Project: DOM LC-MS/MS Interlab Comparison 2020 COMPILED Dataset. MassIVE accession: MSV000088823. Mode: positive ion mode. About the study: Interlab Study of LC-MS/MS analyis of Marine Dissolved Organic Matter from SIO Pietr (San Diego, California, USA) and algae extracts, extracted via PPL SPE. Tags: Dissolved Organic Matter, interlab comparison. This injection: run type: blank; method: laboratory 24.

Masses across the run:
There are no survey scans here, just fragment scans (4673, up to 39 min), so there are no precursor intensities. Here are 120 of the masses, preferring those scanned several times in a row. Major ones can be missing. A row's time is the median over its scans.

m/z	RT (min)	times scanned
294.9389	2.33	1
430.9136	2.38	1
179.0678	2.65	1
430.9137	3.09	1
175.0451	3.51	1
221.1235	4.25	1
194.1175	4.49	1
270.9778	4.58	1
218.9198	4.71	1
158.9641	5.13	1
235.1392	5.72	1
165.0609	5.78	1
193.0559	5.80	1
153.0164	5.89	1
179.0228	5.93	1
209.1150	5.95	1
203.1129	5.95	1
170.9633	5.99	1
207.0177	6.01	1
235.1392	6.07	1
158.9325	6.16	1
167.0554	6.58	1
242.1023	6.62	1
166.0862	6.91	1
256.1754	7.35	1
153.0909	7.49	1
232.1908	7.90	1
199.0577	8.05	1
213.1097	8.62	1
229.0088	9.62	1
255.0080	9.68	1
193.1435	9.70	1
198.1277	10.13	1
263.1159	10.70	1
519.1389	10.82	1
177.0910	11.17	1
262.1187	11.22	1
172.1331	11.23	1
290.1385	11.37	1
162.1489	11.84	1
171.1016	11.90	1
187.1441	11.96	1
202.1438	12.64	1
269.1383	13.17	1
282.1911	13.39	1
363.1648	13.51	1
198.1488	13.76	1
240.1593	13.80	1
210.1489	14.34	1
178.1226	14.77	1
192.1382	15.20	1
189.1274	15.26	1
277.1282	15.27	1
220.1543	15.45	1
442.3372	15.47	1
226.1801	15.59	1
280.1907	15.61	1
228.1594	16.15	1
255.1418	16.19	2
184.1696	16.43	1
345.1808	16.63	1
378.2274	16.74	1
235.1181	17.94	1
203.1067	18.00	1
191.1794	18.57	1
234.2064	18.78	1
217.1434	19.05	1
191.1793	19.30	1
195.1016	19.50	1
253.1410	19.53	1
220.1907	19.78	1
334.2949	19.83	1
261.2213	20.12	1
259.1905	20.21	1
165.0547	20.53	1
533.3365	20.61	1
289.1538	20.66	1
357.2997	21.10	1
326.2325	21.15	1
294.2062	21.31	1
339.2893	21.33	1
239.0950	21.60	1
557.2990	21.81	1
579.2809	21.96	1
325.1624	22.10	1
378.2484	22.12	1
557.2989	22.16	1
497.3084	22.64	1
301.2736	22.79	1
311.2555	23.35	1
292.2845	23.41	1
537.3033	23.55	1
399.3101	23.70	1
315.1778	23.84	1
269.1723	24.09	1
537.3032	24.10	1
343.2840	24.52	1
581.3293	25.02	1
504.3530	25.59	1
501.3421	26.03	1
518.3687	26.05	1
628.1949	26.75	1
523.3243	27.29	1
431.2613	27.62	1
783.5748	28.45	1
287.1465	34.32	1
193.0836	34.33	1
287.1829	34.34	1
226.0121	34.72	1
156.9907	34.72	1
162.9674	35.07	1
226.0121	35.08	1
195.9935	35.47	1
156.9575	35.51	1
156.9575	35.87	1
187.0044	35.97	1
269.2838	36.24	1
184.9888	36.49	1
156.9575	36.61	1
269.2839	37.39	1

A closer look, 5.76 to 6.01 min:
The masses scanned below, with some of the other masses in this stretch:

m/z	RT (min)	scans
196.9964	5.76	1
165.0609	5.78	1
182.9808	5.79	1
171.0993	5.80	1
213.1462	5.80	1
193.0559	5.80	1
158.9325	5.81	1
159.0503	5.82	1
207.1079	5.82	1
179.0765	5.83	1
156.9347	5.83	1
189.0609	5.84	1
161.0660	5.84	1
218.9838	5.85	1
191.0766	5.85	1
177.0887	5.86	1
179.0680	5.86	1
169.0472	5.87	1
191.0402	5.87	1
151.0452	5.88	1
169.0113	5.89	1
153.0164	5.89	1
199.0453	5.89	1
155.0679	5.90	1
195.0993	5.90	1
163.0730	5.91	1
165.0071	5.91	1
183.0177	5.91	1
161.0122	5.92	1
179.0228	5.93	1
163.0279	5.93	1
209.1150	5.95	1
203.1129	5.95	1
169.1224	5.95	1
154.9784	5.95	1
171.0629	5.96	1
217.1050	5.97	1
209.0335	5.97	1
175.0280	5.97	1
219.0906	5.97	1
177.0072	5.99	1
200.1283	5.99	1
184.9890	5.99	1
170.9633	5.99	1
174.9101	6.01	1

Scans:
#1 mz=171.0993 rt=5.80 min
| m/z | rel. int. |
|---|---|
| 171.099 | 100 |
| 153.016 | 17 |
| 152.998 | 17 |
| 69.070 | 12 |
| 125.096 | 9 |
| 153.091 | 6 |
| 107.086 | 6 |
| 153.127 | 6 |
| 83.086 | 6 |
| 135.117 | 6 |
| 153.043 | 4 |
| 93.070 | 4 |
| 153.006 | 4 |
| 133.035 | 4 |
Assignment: Not annotated.

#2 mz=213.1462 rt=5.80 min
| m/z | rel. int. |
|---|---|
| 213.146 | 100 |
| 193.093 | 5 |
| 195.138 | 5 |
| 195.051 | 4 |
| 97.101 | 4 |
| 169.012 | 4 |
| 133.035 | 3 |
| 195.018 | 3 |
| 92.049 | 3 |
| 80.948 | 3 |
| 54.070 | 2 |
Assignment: Tentative composition C10H22NaO3+. Another ion of the same compound would help confirm this.

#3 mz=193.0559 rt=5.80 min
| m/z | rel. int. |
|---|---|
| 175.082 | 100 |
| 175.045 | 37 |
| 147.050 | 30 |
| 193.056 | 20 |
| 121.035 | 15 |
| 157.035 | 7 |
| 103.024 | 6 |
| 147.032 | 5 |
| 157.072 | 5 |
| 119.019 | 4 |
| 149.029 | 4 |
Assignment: Neutral losses: H2O to 175.045, CH2O2 to 147.050.

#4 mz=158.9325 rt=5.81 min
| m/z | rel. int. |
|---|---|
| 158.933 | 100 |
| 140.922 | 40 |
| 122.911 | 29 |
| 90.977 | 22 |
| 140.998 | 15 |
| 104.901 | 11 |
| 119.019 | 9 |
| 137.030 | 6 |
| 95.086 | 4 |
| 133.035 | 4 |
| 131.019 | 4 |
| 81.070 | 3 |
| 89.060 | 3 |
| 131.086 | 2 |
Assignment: Neutral losses: H2O to 140.922, 2 H2O to 122.911, 3 H2O to 104.901.

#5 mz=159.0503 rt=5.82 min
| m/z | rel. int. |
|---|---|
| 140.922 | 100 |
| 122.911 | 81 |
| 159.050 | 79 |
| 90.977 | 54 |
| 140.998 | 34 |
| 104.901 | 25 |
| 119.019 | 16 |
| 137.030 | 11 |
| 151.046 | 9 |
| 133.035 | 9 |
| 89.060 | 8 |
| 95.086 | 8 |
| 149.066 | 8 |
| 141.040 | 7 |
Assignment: Small ions: 89.060 C4H9O2+.

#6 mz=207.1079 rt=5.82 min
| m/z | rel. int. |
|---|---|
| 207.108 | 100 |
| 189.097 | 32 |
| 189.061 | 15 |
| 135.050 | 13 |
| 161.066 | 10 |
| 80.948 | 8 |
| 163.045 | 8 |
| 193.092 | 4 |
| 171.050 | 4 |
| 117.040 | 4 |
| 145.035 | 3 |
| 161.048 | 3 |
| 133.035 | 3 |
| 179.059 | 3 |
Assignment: Neutral losses: H2O to 189.097, C2H6O to 161.066.

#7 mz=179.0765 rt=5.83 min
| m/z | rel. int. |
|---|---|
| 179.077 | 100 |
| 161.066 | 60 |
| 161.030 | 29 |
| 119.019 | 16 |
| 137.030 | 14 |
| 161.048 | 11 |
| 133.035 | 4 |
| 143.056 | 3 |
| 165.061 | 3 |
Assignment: Neutral losses: H2O to 161.066, C3H6 to 137.030.

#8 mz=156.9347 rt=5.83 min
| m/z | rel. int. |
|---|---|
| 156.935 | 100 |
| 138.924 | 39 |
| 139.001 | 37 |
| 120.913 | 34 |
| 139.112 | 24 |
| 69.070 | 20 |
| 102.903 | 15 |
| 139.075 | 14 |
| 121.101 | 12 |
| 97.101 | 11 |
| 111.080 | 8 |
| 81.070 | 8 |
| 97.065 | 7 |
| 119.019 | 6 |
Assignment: Neutral losses: H2O to 138.924, 2 H2O to 120.913, 3 H2O to 102.903.

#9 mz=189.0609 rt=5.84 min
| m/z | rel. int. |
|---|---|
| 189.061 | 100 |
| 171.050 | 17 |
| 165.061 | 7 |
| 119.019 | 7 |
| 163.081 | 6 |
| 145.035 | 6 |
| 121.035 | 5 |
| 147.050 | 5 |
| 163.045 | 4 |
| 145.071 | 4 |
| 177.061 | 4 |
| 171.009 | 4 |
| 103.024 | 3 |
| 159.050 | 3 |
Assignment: Neutral losses: H2O to 171.050, CH2O to 159.050, C2H2O to 147.050, CO2 to 145.071.

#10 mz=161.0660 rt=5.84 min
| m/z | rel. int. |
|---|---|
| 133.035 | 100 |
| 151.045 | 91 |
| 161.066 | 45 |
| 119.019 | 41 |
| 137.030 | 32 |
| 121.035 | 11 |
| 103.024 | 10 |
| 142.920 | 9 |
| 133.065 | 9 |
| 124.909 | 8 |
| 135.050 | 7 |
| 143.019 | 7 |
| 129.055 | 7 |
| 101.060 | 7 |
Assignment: Neutral losses: C2H4 to 133.035, C3H6 to 119.019.

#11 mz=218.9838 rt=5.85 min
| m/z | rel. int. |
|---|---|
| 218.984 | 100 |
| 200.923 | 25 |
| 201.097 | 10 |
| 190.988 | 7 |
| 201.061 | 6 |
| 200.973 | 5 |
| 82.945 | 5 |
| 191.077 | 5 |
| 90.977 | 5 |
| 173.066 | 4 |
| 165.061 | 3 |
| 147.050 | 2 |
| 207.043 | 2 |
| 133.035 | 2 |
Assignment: Neutral losses: H2O to 200.973, CO to 190.988.

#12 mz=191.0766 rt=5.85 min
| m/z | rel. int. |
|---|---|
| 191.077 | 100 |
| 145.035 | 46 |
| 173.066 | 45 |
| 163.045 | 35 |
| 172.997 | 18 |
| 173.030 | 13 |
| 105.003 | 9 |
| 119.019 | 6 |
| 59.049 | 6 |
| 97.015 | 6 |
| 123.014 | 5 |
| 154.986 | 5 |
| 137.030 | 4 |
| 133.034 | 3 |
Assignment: Neutral losses: H2O to 173.066, C2H4 to 163.045, C2H6O to 145.035, C5H8 to 123.014.

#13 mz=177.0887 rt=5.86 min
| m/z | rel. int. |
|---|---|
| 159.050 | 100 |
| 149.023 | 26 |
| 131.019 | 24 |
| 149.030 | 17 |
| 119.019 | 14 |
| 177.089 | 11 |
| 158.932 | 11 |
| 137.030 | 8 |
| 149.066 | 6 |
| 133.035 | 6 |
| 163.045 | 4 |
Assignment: Ion formula C9H14NaO2+; adduct and structure open. Another ion of the same compound would help confirm this.

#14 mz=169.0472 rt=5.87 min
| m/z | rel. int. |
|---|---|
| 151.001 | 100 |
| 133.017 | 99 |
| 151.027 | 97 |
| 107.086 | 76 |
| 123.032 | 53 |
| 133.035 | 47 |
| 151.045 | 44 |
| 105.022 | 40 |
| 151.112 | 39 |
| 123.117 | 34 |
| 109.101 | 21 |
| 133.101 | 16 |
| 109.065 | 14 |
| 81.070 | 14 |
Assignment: Tentative composition C6H10NaO4+. A better scan would help confirm this. Much of the strong signal is not assigned to this ion.

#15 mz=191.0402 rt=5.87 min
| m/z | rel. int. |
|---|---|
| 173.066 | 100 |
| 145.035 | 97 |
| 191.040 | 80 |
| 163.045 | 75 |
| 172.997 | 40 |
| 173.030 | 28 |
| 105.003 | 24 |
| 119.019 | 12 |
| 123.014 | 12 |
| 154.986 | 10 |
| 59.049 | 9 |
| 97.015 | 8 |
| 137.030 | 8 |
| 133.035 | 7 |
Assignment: Neutral losses: H2O to 173.030, CO to 163.045, CH2O2 to 145.035.

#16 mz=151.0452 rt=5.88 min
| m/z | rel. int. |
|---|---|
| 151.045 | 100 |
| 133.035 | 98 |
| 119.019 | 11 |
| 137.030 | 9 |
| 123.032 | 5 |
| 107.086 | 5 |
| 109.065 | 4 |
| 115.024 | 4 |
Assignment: Neutral losses: H2O to 133.035, CH4O to 119.019.

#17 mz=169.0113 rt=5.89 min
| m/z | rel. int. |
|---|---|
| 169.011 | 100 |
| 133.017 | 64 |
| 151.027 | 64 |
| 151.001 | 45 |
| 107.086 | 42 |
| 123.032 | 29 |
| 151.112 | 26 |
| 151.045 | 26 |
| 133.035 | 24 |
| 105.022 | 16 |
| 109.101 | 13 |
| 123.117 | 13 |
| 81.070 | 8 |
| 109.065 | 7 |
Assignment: Neutral losses: H2O to 151.001, HCl to 133.035.

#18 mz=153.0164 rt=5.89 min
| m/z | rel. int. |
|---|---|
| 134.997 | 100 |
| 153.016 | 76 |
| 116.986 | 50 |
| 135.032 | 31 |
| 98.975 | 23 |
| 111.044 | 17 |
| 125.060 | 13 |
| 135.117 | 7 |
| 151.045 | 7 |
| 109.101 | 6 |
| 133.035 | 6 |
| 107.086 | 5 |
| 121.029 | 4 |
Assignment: No confident match or formula.

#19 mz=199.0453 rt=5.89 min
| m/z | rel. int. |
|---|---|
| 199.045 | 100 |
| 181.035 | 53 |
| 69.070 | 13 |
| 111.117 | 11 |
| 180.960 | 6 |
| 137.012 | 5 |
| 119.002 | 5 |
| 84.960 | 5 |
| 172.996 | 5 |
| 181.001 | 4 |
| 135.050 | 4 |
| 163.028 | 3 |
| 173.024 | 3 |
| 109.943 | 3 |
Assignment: Neutral losses: H2O to 181.035.

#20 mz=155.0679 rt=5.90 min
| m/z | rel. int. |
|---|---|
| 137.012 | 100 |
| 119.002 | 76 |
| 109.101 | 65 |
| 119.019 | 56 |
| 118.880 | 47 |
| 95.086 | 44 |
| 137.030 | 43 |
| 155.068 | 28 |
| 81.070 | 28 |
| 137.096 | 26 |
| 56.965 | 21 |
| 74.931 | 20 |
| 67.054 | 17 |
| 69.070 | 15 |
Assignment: Tentative composition C6H12NaO3+. Another ion of the same compound would help confirm this. Much of the strong signal is not assigned to this ion.

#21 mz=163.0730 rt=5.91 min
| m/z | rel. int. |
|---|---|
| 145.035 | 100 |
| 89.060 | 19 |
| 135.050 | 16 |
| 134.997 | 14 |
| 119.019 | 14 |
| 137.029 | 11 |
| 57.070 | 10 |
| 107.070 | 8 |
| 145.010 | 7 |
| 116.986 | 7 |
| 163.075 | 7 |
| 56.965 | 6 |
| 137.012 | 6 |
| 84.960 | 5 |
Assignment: Small ions: 107.070 C4H11O3+, 89.060 C4H9O2+, 57.070 C4H9+. Possible markers: 89.060 (polyethylene glycol unit).

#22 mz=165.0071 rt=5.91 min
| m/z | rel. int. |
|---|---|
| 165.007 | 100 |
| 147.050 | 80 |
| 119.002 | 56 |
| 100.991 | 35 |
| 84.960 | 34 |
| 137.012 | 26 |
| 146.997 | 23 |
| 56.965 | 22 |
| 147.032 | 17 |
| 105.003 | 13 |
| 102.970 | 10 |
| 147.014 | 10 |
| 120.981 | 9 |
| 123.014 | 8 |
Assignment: Likely calcium adduct ion: CaC3H9O5+.

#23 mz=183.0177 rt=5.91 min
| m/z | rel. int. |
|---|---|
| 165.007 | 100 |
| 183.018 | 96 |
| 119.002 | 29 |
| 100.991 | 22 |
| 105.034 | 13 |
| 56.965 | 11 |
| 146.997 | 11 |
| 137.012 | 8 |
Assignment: Neutral losses: H2O to 165.007, 2 H2O to 146.997, CH2O2 + H2O to 119.002.

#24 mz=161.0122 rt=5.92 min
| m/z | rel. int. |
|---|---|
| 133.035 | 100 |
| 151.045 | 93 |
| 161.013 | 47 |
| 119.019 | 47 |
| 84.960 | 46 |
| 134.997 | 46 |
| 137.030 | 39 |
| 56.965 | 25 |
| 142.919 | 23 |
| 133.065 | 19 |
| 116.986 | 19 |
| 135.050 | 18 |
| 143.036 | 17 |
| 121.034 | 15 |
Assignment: Reads as inorganic or metal-containing ion. A better scan would help confirm this.

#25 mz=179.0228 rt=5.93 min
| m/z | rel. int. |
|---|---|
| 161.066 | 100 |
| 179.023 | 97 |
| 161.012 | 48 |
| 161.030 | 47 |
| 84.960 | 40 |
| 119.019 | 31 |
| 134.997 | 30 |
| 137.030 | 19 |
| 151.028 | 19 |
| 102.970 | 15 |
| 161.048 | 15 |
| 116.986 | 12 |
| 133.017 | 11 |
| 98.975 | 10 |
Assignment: Likely calcium adduct ion: CaC4H11O5+. A better scan would help confirm this.

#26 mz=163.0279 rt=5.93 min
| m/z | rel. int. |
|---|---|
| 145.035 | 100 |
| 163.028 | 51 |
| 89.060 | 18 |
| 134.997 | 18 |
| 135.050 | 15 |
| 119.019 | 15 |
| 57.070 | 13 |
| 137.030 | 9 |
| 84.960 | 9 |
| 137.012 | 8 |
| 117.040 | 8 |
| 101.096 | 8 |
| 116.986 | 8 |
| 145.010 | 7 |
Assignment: Neutral losses: C2H4 to 134.997. Small ions: 89.060 C4H9O2+. Possible markers: 89.060 (polyethylene glycol unit).

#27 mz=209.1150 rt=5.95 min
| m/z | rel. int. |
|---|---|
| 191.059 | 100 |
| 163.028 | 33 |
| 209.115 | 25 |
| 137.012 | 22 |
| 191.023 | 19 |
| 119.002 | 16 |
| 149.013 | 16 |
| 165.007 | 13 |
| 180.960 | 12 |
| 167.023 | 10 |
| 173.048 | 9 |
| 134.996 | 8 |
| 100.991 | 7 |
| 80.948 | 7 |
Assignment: Tentative composition C10H18NaO3+. Another ion of the same compound would help confirm this.

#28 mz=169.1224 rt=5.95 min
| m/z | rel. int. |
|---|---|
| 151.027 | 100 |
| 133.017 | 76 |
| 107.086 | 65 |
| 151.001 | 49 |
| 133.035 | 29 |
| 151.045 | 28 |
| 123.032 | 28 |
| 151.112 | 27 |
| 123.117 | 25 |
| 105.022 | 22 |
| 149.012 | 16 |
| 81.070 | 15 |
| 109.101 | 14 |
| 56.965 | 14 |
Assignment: Ion formula C10H17O2+; adduct and structure open.

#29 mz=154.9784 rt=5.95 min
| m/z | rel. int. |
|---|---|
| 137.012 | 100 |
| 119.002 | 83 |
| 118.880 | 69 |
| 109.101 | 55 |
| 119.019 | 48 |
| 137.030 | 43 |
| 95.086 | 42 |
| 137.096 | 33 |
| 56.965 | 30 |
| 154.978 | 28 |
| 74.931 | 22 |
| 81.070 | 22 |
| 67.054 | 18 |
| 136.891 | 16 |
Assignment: Neutral losses: HCl to 119.002.

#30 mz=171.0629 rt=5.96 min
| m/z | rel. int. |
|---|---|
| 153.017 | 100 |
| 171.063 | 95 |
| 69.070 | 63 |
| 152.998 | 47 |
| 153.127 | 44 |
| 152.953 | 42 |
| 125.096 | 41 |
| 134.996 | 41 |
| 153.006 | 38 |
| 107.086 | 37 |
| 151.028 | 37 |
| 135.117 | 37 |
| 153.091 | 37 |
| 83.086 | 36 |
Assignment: Ion formula C6H12NaO4+; adduct and structure open.

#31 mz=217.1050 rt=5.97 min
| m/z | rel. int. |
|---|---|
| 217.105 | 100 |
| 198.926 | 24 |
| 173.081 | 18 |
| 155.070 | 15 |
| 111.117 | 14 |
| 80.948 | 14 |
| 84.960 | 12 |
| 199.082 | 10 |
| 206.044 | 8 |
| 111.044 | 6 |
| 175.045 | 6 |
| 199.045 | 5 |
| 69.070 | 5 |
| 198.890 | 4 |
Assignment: Small ions: 173.081 C8H13O4+.

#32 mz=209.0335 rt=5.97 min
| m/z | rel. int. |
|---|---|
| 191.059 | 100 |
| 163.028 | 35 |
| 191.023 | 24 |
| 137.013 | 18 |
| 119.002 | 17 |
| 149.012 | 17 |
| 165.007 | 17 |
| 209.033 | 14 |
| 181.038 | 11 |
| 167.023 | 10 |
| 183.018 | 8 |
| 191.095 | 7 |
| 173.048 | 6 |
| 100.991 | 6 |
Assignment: Reads as metal adduct ion.

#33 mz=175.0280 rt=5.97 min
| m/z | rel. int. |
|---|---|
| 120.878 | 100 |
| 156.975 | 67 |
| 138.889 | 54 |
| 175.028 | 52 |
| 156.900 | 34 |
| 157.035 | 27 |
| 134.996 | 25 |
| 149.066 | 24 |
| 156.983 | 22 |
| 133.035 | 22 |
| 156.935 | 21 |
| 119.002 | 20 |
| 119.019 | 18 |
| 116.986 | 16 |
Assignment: Unassigned.

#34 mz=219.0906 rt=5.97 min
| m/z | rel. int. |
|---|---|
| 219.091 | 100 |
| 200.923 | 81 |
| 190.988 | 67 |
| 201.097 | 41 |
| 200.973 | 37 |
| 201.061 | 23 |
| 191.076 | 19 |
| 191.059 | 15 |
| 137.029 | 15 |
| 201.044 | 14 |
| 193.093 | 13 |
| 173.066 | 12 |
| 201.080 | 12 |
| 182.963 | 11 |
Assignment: Neutral losses: H2O to 201.080, C2H4 to 191.059.

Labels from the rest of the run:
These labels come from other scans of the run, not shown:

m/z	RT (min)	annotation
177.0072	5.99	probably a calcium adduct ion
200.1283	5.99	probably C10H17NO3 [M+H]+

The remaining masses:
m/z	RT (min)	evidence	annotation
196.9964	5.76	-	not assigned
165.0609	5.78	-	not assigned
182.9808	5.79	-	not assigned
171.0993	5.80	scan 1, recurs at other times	not assigned (perhaps background, or a peak's tail)
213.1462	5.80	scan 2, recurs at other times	tentatively C10H22NaO3+ (perhaps background, or a peak's tail)
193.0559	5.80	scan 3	not assigned
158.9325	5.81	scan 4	not assigned
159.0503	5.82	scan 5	not assigned
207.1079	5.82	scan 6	not assigned
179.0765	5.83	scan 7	not assigned
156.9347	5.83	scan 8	not assigned
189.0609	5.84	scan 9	not assigned
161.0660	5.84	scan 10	not assigned
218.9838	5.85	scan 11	not assigned
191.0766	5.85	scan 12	not assigned
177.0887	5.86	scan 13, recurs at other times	probably C9H14NaO2+ (perhaps background, or a peak's tail)
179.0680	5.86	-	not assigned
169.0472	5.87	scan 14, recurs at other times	tentatively C6H10NaO4+ (the spectrum may be mixed) (perhaps background, or a peak's tail)
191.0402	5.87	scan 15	not assigned
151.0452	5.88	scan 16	not assigned
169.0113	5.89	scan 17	not assigned
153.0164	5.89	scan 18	not assigned
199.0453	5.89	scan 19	not assigned
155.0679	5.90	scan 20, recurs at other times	tentatively C6H12NaO3+ (the spectrum may be mixed) (perhaps background, or a peak's tail)
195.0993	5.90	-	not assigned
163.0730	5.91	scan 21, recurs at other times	not assigned (perhaps background, or a peak's tail)
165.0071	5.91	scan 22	probably a calcium adduct ion
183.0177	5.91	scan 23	not assigned
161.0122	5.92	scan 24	probably an inorganic or metal-containing ion
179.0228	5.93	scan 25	probably a calcium adduct ion
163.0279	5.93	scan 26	not assigned
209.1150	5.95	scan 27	tentatively C10H18NaO3+
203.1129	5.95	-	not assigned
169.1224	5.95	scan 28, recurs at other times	probably C10H17O2+ (perhaps background, or a peak's tail)
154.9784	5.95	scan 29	not assigned
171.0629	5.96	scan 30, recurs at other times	probably C6H12NaO4+ (perhaps background, or a peak's tail)
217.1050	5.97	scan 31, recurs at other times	not assigned (perhaps background, or a peak's tail)
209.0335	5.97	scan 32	probably a metal adduct ion
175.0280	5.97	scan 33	not assigned
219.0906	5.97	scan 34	not assigned
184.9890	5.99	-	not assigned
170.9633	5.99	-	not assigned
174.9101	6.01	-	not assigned